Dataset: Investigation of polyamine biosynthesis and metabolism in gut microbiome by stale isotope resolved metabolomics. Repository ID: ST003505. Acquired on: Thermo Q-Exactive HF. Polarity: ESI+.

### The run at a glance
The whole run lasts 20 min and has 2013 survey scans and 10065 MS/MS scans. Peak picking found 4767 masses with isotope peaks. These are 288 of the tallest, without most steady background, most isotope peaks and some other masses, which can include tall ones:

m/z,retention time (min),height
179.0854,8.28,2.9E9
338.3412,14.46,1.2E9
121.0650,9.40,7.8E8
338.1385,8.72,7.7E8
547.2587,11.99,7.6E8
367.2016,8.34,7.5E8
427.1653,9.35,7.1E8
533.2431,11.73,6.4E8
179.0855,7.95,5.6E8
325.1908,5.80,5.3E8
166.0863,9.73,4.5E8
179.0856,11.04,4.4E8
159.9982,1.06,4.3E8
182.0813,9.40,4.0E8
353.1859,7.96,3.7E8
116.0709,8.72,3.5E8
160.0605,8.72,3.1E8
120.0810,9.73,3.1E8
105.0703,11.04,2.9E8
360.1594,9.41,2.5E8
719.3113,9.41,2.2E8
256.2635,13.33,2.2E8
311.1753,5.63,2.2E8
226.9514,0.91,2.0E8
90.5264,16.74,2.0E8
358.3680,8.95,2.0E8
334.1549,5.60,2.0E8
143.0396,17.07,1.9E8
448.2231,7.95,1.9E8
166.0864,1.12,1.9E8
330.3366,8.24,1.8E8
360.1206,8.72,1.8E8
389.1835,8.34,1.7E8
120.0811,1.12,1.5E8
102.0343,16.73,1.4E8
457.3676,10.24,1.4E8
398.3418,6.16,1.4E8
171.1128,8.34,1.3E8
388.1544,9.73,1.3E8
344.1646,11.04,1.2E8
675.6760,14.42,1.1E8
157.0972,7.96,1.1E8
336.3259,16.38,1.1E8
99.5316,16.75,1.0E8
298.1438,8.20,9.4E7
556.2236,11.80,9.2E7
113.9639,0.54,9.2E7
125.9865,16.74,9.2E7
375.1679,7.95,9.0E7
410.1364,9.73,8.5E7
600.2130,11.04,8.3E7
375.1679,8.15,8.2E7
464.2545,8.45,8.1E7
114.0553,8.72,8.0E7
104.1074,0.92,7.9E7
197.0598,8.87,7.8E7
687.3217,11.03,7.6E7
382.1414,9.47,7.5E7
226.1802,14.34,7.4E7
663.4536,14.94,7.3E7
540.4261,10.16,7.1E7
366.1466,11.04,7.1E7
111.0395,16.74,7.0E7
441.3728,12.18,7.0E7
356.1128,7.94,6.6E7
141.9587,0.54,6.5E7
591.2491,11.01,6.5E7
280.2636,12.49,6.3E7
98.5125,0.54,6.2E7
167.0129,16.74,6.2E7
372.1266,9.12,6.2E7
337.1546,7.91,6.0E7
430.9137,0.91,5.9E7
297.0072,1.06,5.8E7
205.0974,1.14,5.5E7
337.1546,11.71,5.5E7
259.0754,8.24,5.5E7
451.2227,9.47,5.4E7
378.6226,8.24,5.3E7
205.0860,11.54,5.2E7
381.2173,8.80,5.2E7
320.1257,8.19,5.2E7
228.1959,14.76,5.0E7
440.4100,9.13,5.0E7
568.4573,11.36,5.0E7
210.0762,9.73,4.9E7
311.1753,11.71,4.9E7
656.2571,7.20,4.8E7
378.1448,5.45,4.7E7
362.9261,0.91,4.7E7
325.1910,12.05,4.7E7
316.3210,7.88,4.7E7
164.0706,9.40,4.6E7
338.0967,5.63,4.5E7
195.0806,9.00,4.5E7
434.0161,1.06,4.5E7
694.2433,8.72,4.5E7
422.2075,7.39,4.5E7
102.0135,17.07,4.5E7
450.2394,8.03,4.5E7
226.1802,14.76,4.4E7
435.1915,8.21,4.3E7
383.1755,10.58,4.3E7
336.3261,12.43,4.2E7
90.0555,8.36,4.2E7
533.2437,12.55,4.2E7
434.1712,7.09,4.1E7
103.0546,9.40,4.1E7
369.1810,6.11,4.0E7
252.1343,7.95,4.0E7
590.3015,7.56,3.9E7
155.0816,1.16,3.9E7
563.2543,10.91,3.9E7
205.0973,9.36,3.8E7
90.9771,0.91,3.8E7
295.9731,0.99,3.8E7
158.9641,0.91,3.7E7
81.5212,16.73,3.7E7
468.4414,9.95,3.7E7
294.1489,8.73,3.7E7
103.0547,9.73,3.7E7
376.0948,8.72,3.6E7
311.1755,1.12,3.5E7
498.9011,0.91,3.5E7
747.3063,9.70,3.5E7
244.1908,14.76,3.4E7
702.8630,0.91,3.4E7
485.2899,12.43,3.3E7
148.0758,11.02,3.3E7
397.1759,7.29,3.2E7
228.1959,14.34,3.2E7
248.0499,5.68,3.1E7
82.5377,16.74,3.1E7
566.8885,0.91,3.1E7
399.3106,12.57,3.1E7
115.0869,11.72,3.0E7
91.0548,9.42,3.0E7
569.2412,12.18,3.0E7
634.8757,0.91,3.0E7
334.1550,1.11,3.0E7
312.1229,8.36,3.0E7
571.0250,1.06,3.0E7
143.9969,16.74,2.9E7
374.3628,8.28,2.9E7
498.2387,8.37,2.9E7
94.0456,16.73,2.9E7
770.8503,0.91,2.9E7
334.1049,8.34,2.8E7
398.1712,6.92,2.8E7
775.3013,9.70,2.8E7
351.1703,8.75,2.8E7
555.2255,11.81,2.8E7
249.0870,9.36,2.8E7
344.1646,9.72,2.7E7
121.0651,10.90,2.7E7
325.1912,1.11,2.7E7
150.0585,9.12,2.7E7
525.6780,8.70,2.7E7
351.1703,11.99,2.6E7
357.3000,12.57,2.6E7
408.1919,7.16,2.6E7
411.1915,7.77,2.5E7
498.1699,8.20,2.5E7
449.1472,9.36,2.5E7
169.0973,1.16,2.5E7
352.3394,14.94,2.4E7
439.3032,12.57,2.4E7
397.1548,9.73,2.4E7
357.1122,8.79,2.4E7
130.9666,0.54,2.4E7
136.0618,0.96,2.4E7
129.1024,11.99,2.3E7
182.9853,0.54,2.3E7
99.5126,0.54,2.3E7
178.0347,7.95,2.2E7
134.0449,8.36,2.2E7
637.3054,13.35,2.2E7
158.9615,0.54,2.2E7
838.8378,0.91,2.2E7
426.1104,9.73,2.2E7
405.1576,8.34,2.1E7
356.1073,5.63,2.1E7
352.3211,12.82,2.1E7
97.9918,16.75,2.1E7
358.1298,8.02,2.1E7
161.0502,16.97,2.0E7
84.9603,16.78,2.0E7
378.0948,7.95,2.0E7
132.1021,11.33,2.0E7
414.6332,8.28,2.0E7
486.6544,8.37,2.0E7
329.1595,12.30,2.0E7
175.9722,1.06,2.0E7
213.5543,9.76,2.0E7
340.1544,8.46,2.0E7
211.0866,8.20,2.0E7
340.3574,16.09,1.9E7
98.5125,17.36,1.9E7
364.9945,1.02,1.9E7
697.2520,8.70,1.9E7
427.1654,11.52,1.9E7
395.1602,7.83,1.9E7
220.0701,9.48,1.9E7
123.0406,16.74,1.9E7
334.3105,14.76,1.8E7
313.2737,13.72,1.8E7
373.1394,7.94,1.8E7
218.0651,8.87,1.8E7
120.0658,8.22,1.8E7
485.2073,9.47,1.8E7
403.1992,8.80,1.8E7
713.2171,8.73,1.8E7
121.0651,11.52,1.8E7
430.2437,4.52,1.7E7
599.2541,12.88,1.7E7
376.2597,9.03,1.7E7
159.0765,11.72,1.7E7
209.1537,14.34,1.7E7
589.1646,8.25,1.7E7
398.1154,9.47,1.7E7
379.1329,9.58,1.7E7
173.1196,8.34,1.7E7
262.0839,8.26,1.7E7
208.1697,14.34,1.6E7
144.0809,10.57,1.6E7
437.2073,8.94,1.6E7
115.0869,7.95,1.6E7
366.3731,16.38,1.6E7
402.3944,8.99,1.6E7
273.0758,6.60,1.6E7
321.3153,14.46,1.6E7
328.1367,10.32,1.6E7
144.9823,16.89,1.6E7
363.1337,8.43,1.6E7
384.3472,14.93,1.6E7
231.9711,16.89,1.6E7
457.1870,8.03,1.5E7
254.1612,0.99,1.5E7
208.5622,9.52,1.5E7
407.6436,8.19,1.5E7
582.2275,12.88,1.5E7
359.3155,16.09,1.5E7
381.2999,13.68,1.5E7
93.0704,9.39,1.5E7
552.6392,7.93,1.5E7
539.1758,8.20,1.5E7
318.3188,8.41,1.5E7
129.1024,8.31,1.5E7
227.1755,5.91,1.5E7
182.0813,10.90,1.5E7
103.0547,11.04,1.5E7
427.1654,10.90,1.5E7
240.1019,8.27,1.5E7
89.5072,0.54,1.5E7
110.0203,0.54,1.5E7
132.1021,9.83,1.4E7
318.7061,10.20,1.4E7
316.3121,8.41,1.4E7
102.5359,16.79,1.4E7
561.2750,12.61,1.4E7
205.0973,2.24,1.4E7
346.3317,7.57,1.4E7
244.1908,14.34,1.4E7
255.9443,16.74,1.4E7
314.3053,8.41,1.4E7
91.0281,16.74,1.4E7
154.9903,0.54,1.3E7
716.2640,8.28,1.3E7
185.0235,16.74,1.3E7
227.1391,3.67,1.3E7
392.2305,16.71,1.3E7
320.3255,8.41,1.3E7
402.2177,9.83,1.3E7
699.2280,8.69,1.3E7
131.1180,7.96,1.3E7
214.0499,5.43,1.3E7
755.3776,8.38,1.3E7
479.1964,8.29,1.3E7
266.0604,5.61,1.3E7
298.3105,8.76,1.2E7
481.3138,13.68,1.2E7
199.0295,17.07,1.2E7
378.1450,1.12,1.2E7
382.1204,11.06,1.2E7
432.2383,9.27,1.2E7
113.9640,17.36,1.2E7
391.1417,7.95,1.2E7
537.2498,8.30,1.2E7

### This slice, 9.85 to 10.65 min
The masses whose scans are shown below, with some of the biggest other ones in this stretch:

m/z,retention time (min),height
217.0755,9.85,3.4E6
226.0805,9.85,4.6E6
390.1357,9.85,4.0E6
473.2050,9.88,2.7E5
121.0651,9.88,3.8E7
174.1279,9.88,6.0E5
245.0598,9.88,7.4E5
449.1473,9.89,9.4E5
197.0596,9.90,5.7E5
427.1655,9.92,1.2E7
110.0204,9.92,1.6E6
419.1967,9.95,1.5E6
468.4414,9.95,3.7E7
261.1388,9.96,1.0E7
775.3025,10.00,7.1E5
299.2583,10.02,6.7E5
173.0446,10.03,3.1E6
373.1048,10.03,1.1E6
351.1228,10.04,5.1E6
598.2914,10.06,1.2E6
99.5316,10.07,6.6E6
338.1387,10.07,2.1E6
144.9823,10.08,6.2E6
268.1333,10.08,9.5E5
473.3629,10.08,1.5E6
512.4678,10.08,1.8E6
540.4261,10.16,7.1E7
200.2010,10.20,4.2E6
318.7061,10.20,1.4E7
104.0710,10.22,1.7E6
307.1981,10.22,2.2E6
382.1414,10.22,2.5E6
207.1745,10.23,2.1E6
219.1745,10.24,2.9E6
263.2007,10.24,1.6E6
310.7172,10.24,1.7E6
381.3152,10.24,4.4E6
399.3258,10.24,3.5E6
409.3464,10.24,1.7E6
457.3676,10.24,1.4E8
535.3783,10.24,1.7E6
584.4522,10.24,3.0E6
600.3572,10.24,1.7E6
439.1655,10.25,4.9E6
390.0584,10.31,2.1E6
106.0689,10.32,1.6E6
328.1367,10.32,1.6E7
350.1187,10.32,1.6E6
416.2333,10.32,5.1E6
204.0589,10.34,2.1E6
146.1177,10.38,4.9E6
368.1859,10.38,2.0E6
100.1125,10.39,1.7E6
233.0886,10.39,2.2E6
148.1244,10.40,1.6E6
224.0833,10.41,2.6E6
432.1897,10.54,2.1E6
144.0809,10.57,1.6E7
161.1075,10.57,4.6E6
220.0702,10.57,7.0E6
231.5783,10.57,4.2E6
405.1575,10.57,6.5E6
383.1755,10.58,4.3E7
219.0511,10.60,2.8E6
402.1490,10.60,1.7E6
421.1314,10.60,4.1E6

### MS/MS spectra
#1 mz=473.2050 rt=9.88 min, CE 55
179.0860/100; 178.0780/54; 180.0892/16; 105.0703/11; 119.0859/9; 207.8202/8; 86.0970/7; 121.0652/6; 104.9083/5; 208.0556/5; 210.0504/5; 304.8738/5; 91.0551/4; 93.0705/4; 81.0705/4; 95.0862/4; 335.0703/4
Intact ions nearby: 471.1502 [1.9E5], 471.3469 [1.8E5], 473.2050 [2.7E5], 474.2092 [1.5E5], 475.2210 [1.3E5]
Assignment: Ion C26H30N2NaO5+, likely [M+Na]+ of C26H30N2O5; structure open.
Structure candidates for C26H30N2O5 [M+Na]+, most likely first:
0.05 CCC(C)C(NC(=O)OCC1c2ccccc2-c2ccccc21)C(=O)N1CCCC1C(=O)O
0.05 CC(C)CC(NC(=O)C1CCCN1C(=O)OCC1c2ccccc2-c2ccccc21)C(=O)O
0.05 CC(C)CC(NC(=O)OCC1c2ccccc2-c2ccccc21)C(=O)N1CCCC1C(=O)O
0.04 CC(C)(C)N(CC(=O)O)C(=O)C1(NC(=O)OCC2c3ccccc3-c3ccccc32)CCC1
0.81 none of these
Fragment ions:
81.0705: C6H9+
86.0970: C5H12N+
91.0551: C7H7+
93.0705: C7H9+
95.0862: C7H11+
105.0703: C8H9+
119.0859: C9H11+
121.0652: C8H9O+
178.0780: C14H10+•
179.0860: C14H11+

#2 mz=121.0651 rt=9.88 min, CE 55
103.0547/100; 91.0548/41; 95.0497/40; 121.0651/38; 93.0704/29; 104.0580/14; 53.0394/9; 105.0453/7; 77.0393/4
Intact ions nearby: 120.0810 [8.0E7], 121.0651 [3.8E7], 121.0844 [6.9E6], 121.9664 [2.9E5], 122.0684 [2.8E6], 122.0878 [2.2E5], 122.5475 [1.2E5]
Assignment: Composition C8H9O+; not identified further. Possibly formed in the source.
Fragment ions:
53.0394: C4H5+
77.0393: C6H5+
91.0548: C7H7+
93.0704: C7H9+
95.0497: C6H7O+
103.0547: C8H7+
121.0651: precursor

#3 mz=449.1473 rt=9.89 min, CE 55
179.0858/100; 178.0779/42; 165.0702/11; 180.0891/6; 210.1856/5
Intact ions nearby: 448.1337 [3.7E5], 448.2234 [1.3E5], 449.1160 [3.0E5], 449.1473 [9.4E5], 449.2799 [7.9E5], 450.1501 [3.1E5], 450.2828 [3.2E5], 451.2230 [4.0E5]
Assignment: Likely O=C(NC(Cc1c[nH]c2ccccc12)C(=O)O)OCC1c2ccccc2-c2ccccc21 (C26H22N2O4, [M+Na]+). Class: Fluorenes. This ion alone may not settle the call. The spectrum may be mixed.
Fragment ions:
165.0702: C13H9+
178.0779: C14H10+•
179.0858: C14H11+

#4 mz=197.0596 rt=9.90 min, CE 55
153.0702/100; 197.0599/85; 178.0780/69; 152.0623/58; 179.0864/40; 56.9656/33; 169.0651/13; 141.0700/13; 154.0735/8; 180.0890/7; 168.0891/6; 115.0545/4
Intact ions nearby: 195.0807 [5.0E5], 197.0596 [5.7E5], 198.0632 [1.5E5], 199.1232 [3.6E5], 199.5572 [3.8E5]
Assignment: Tentatively 6H-benzo[c]chromen-6-one, O=c1oc2ccccc2c2ccccc12 (C13H8O2, [M+H]+).
Structure candidates for C13H8O2 [M+H]+, most likely first:
0.53 6H-benzo[c]chromen-6-one, O=c1oc2ccccc2c2ccccc12
0.47 none of these
Fragment ions:
115.0545: C9H7+
141.0700: C11H9+
152.0623: C12H8+•
153.0702: C12H9+
169.0651: C12H9O+
197.0599: precursor

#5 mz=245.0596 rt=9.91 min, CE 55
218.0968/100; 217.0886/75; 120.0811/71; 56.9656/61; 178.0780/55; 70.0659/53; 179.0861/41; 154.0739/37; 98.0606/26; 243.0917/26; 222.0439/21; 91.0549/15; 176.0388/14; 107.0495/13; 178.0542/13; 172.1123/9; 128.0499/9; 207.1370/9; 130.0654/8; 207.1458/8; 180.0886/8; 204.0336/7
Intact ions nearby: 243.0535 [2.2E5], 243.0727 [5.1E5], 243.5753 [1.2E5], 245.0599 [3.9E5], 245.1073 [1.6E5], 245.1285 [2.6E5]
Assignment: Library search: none. No formula scored well. By mass alone: 130.0654 C9H8N+, 128.0499 C9H6N+, 120.0811 C8H10N+, 107.0495 C7H7O+, 98.0606 C5H8NO+, 91.0549 C7H7+, 70.0659 C4H8N+. Commonly read as 120.0811 (phenylalanine immonium), 91.0549 (benzyl or tropylium), 70.0659 (proline immonium), though other structures fit. The spectrum may be mixed.

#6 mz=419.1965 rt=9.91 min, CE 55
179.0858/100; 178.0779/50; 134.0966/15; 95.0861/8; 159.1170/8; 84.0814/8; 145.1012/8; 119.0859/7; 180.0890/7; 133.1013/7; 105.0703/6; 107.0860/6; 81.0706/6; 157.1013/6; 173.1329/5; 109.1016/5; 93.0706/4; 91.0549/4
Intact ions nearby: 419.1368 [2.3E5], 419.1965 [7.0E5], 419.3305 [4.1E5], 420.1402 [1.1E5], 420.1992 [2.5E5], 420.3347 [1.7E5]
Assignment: Ion C25H27N2O4+, likely [M+H]+ of C25H26N2O4; structure open.
Structure candidates for C25H23NO4 [M+NH4]+, most likely first:
0.12 CN(C(=O)OCC1c2ccccc2-c2ccccc21)C(Cc1ccccc1)C(=O)O
0.04 Cc1ccc(CC(NC(=O)OCC2c3ccccc3-c3ccccc32)C(=O)O)cc1
0.84 none of these
Fragment ions:
81.0706: C6H9+
84.0814: C5H10N+
91.0549: C7H7+
93.0706: C7H9+
95.0861: C7H11+
105.0703: C8H9+
107.0860: C8H11+
109.1016: C8H13+
119.0859: C9H11+
133.1013: C10H13+
134.0966: C9H12N+
145.1012: C11H13+
157.1013: C12H13+
159.1170: C12H15+
173.1329: C13H17+
178.0779: C14H10+•
179.0858: C14H11+

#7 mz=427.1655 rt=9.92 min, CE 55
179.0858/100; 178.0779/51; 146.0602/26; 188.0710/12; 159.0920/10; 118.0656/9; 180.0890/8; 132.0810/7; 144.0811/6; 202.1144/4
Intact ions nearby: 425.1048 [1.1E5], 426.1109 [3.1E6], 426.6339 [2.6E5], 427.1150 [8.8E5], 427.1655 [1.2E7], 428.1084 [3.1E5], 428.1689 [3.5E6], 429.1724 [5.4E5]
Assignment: Level 2: C26H22N2O4 | [M+H]+ | O=C(NC(Cc1c[nH]c2ccccc12)C(=O)O)OCC1c2ccccc2-c2ccccc21.
Fragment ions:
118.0656: C8H8N+
132.0810: C9H10N+
144.0811: C10H10N+
146.0602: C9H8NO+
159.0920: C10H11N2+ tryptophan immonium
178.0779: C14H10+•
179.0858: C14H11+
188.0710: C11H10NO2+

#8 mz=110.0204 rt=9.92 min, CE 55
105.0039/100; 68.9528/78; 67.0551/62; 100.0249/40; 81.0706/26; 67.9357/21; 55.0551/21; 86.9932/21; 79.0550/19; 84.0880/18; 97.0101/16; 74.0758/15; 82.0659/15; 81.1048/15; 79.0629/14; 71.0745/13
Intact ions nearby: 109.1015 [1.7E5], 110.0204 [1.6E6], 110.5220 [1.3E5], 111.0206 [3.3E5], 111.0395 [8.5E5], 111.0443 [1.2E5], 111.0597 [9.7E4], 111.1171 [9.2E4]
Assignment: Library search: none. No formula scored well.

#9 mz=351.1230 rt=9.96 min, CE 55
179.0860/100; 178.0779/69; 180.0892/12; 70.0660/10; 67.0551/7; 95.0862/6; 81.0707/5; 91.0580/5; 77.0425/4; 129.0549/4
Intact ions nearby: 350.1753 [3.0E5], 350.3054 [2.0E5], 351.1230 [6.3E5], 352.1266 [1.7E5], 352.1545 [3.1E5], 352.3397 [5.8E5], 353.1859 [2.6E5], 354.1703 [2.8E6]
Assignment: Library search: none. Ranked ion formulas (unconfirmed): C21H19O5+ 0.93. Assuming C21H19O5+: assigned ions: 179.0860 C14H11+, 129.0549 C6H9O3+, 95.0862 C7H11+, 81.0707 C6H9+, 67.0551 C5H7+.

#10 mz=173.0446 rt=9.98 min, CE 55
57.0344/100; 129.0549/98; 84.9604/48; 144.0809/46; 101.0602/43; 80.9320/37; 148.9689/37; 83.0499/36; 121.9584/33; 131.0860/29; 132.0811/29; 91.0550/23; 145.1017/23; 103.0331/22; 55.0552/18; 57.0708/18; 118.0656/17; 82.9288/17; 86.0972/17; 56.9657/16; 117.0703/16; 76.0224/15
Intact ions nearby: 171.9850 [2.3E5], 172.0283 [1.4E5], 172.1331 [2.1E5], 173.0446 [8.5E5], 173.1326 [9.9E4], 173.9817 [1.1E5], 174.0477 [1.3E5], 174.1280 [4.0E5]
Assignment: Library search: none. No formula scored well. Mass differences fit CO2 to 129.0549. By mass alone: 129.0549 C6H9O3+, 118.0656 C8H8N+, 101.0602 C5H9O2+, 83.0499 C5H7O+.

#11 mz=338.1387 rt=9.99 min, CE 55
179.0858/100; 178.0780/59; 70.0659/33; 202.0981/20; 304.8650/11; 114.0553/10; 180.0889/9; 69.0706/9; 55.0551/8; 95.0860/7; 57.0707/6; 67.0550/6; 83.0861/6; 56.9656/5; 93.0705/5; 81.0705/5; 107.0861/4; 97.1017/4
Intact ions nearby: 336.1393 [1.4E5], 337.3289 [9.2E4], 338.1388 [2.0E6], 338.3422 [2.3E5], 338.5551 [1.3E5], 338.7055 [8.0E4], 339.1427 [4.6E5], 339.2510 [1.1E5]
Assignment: Composition C20H20NO4+; not identified further. Class: Fluorenes.
Fragment ions:
55.0551: C4H7+
57.0707: C4H9+
67.0550: C5H7+
69.0706: C5H9+
70.0659: C4H8N+
81.0705: C6H9+
83.0861: C6H11+
93.0705: C7H9+
95.0860: C7H11+
97.1017: C7H13+
107.0861: C8H11+
114.0553: C5H8NO2+
178.0780: C14H10+•
179.0858: C14H11+

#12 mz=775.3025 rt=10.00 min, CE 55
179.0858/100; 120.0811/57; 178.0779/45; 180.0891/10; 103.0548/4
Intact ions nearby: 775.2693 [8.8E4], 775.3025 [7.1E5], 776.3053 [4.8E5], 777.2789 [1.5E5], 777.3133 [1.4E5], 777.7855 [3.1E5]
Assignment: Tentative composition C48H43N2O8+.
Fragment ions:
103.0548: C8H7+
120.0811: C8H10N+
178.0779: C14H10+•
179.0858: C14H11+

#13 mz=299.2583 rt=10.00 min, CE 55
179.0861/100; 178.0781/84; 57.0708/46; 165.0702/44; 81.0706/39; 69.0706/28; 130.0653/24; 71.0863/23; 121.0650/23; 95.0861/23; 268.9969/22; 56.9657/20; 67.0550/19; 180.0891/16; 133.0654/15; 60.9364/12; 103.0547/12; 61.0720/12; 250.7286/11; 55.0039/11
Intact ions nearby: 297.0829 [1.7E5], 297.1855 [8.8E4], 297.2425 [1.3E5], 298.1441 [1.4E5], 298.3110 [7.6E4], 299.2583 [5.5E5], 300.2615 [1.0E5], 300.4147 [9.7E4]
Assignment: Tentative composition C18H35O3+. This scan alone may not settle the call. Some main peaks are unassigned, so the spectrum may be mixed.

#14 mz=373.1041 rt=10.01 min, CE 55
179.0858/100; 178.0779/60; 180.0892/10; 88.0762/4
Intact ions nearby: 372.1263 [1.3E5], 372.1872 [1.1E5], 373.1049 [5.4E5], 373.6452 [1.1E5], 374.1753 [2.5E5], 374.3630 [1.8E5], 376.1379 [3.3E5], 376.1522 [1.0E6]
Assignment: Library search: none. Ranked ion formulas (unconfirmed): C13H22N2NaO7S+ 0.30.

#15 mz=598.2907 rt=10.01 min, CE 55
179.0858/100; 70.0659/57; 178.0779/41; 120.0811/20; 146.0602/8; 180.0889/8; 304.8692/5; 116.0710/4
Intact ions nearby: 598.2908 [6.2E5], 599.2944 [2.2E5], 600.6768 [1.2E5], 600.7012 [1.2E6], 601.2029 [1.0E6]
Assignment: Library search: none. No formula scored well. By mass alone: 146.0602 C9H8NO+, 120.0811 C8H10N+, 70.0659 C4H8N+. Commonly read as 120.0811 (phenylalanine immonium), 70.0659 (proline immonium), though other structures fit.

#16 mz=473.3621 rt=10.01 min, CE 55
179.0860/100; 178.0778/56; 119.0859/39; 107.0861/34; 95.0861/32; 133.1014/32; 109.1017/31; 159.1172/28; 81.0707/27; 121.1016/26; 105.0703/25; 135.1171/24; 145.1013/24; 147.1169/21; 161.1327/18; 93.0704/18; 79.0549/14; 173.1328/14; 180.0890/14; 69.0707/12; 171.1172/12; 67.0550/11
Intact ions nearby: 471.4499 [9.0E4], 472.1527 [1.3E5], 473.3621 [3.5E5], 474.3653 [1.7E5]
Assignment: Ion C30H49O4+, likely [M+H]+ of C30H48O4; structure open. Class: Prenol lipids.
Fragment ions:
67.0550: C5H7+
69.0707: C5H9+
79.0549: C6H7+
81.0707: C6H9+
93.0704: C7H9+
95.0861: C7H11+
105.0703: C8H9+
107.0861: C8H11+
109.1017: C8H13+
119.0859: C9H11+
121.1016: C9H13+
133.1014: C10H13+
135.1171: C10H15+
145.1013: C11H13+
147.1169: C11H15+
159.1172: C12H15+
161.1327: C12H17+
171.1172: C13H15+
173.1328: C13H17+
178.0778: C14H10+•
179.0860: C14H11+

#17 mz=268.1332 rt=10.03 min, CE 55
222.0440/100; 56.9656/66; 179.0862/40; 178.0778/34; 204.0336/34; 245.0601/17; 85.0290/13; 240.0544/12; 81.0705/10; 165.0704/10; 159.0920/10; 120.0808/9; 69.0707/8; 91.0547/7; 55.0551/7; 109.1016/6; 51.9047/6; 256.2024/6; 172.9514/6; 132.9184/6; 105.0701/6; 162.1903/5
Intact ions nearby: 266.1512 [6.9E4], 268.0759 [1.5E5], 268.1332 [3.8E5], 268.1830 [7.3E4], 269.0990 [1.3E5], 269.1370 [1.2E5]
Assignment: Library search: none. No formula scored well. By mass alone: 159.0920 C10H11N2+, 120.0808 C8H10N+, 109.1016 C8H13+, 105.0701 C8H9+, 91.0547 C7H7+, 85.0290 C4H5O2+, 81.0705 C6H9+.

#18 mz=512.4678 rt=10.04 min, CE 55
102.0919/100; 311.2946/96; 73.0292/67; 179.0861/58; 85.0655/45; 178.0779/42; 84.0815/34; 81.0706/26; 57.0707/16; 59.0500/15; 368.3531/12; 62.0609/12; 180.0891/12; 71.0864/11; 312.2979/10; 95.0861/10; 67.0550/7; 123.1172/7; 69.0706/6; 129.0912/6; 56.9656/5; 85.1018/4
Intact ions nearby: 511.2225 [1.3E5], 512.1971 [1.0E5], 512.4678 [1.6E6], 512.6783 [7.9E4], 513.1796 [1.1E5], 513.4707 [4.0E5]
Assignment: Tentative composition C31H62NO4+.
Fragment ions:
57.0707: C4H9+
59.0500: C3H7O+
62.0609: C2H8NO+
67.0550: C5H7+
69.0706: C5H9+
71.0864: C5H11+
73.0292: C3H5O2+
81.0706: C6H9+
84.0815: C5H10N+
85.0655: C5H9O+
85.1018: C6H13+
95.0861: C7H11+
102.0919: C5H12NO+
123.1172: C9H15+
129.0912: C7H13O2+
368.3531: C23H46NO2+

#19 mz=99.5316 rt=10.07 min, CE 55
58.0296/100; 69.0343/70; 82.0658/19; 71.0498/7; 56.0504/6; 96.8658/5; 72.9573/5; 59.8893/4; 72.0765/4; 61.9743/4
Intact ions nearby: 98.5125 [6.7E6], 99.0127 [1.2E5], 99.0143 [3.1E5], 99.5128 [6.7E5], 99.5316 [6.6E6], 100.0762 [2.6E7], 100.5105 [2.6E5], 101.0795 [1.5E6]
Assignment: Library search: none. No formula scored well. The spectrum may be mixed.

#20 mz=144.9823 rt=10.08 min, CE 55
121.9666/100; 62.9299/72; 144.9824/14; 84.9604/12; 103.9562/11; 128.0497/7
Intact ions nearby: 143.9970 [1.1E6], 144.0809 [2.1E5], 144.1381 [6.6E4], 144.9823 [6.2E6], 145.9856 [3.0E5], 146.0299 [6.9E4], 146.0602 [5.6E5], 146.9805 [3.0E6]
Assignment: Likely inorganic or metal-containing ion.

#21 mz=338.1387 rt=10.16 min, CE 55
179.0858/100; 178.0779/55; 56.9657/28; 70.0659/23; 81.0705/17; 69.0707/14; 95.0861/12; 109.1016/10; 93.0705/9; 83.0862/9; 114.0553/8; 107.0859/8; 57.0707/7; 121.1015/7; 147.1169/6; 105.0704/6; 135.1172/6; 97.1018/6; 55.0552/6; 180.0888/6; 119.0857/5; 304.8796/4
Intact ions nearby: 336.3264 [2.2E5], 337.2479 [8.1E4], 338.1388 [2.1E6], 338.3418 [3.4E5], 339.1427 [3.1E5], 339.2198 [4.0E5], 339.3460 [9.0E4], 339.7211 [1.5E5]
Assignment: Composition C20H20NO4+; not identified further. Class: Fluorenes.
Fragment ions:
55.0552: C4H7+
57.0707: C4H9+
69.0707: C5H9+
70.0659: C4H8N+
81.0705: C6H9+
83.0862: C6H11+
93.0705: C7H9+
95.0861: C7H11+
97.1018: C7H13+
105.0704: C8H9+
107.0859: C8H11+
109.1016: C8H13+
114.0553: C5H8NO2+
119.0857: C9H11+
121.1015: C9H13+
135.1172: C10H15+
147.1169: C11H15+
178.0779: C14H10+•
179.0858: C14H11+

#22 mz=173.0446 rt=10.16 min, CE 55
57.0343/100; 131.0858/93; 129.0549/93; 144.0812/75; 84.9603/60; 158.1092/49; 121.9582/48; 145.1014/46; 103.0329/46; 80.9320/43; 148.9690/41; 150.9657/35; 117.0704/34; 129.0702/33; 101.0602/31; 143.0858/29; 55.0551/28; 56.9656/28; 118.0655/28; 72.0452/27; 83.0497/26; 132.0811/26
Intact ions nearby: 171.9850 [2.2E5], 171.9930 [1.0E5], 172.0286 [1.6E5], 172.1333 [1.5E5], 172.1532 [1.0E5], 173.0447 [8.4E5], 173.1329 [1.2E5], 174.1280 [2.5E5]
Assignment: Composition C7H9O5+; not identified further. Some main peaks are unassigned, so the spectrum may be mixed.

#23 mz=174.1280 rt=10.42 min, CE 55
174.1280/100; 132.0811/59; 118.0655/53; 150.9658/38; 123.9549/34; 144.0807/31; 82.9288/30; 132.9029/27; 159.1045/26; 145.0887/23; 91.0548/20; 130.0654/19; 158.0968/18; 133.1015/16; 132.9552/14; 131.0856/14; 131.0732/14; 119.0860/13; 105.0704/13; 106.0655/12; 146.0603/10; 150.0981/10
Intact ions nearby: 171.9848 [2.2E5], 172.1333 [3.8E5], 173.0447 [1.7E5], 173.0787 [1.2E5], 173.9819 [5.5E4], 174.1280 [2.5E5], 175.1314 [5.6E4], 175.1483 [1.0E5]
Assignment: Composition C12H16N+; not identified further.
Structure candidates for C12H15N [M+H]+, most likely first:
0.35 2,2,4-Trimethyl-1,2-dihydroquinoline, CC1=CC(C)(C)Nc2ccccc21
0.65 none of these
Fragment ions:
91.0548: C7H7+
105.0704: C8H9+
106.0655: C7H8N+
118.0655: C8H8N+
119.0860: C9H11+
130.0654: C9H8N+
131.0732: C9H9N+•
131.0856: C10H11+
132.0811: C9H10N+
133.1015: C10H13+
144.0807: C10H10N+
145.0887: C10H11N+•
158.0968: C11H12N+
159.1045: C11H13N+•
174.1280: precursor

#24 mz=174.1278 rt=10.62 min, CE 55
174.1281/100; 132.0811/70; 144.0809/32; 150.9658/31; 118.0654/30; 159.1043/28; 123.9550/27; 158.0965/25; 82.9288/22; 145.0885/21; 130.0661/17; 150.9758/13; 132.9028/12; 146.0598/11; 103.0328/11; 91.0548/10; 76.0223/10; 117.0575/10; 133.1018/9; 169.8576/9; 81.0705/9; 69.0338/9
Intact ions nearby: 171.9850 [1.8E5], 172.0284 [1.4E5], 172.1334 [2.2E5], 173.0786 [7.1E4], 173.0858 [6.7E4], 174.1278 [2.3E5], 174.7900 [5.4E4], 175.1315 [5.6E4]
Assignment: Tentatively 2,2,4-Trimethyl-1,2-dihydroquinoline, CC1=CC(C)(C)Nc2ccccc21 (C12H15N, [M+H]+).
Structure candidates for C12H15N [M+H]+, most likely first:
0.58 2,2,4-Trimethyl-1,2-dihydroquinoline, CC1=CC(C)(C)Nc2ccccc21
0.03 2,3-dimethyl-2,3-dihydro-1H-1-benzazepine, CC1C=Cc2ccccc2NC1C
0.39 none of these
Fragment ions:
81.0705: C6H9+
91.0548: C7H7+
117.0575: C8H7N+•
118.0654: C8H8N+
130.0661: C9H8N+
132.0811: C9H10N+
133.1018: C10H13+
144.0809: C10H10N+
145.0885: C10H11N+•
158.0965: C11H12N+
159.1043: C11H13N+•
174.1281: precursor

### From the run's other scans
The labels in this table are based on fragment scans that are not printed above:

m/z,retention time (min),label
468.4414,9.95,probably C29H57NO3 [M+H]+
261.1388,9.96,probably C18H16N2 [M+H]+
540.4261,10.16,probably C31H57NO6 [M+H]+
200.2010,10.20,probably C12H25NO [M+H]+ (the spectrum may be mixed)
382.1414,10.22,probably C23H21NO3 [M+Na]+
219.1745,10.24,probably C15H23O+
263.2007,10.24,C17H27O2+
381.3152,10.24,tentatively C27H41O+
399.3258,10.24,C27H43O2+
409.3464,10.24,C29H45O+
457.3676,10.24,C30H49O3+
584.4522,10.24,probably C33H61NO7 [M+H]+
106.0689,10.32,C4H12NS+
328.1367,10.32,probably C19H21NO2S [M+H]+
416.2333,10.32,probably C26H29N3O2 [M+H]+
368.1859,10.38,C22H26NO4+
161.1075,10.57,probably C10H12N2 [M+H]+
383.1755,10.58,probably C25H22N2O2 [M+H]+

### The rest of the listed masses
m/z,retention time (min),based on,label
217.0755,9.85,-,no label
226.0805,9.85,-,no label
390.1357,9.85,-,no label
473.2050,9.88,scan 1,probably C26H30N2O5 [M+Na]+
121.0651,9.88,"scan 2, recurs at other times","C8H9O+ (perhaps background, or a peak's tail)"
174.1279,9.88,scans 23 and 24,"tentatively 2,2,4-Trimethyl-1,2-dihydroquinoline, C12H15N [M+H]+, usually a lab contaminant"
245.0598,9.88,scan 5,no label
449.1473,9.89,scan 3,"likely O=C(NC(Cc1c[nH]c2ccccc12)C(=O)O)OCC1c2ccccc2-c2ccccc21, C26H22N2O4 [M+Na]+ (the spectrum may be mixed)"
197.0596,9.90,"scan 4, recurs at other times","tentatively 6H-benzo[c]chromen-6-one, C13H8O2 [M+H]+ (perhaps background, or a peak's tail)"
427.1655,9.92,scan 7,"putatively O=C(NC(Cc1c[nH]c2ccccc12)C(=O)O)OCC1c2ccccc2-c2ccccc21, C26H22N2O4 [M+H]+"
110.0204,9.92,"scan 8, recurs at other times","no label (perhaps background, or a peak's tail)"
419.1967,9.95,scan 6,probably C25H26N2O4 [M+H]+
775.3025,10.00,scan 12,tentatively C48H43N2O8+
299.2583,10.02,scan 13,tentatively C18H35O3+ (the spectrum may be mixed)
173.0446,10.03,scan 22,probably C7H9O5+ (the spectrum may be mixed)
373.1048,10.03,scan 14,no label
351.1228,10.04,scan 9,no label
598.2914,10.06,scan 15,no label
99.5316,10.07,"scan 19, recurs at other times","no label (perhaps background, or a peak's tail)"
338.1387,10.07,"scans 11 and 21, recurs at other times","C20H20NO4+ (perhaps background, or a peak's tail)"
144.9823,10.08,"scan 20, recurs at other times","probably an inorganic or metal-containing ion (perhaps background, or a peak's tail)"
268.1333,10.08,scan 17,no label
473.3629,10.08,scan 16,probably C30H48O4 [M+H]+
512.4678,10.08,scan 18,tentatively C31H62NO4+
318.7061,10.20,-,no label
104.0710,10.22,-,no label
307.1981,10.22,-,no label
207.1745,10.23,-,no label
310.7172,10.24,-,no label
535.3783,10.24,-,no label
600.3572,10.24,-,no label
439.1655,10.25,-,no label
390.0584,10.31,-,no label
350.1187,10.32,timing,probably [M+Na]+ of the molecule that gives 328.1367 (C19H21NO2S)
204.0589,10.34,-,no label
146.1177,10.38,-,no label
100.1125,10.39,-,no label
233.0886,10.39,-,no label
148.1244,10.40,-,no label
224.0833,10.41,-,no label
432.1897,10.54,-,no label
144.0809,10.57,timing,probably [M+H-NH3]+ of the molecule that gives 161.1075 (C10H12N2)
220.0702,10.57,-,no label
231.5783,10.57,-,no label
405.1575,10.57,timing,probably [M+Na]+ of the molecule that gives 383.1755 (C25H22N2O2)
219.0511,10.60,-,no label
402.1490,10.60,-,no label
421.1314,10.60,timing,probably [M+K]+ of the molecule that gives 383.1755 (C25H22N2O2)

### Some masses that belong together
- At 10.32 min, 2 masses probably come from one molecule, C19H21NO2S: 328.1367 [M+H]+ and 350.1187 [M+Na]+.
- At 10.57 min, 2 masses probably come from one molecule, C10H12N2: 161.1075 [M+H]+ and 144.0809 [M+H-NH3]+.
- At 10.58 min, 3 masses probably come from one molecule, C25H22N2O2: 383.1755 [M+H]+, 405.1575 [M+Na]+ and 421.1314 [M+K]+.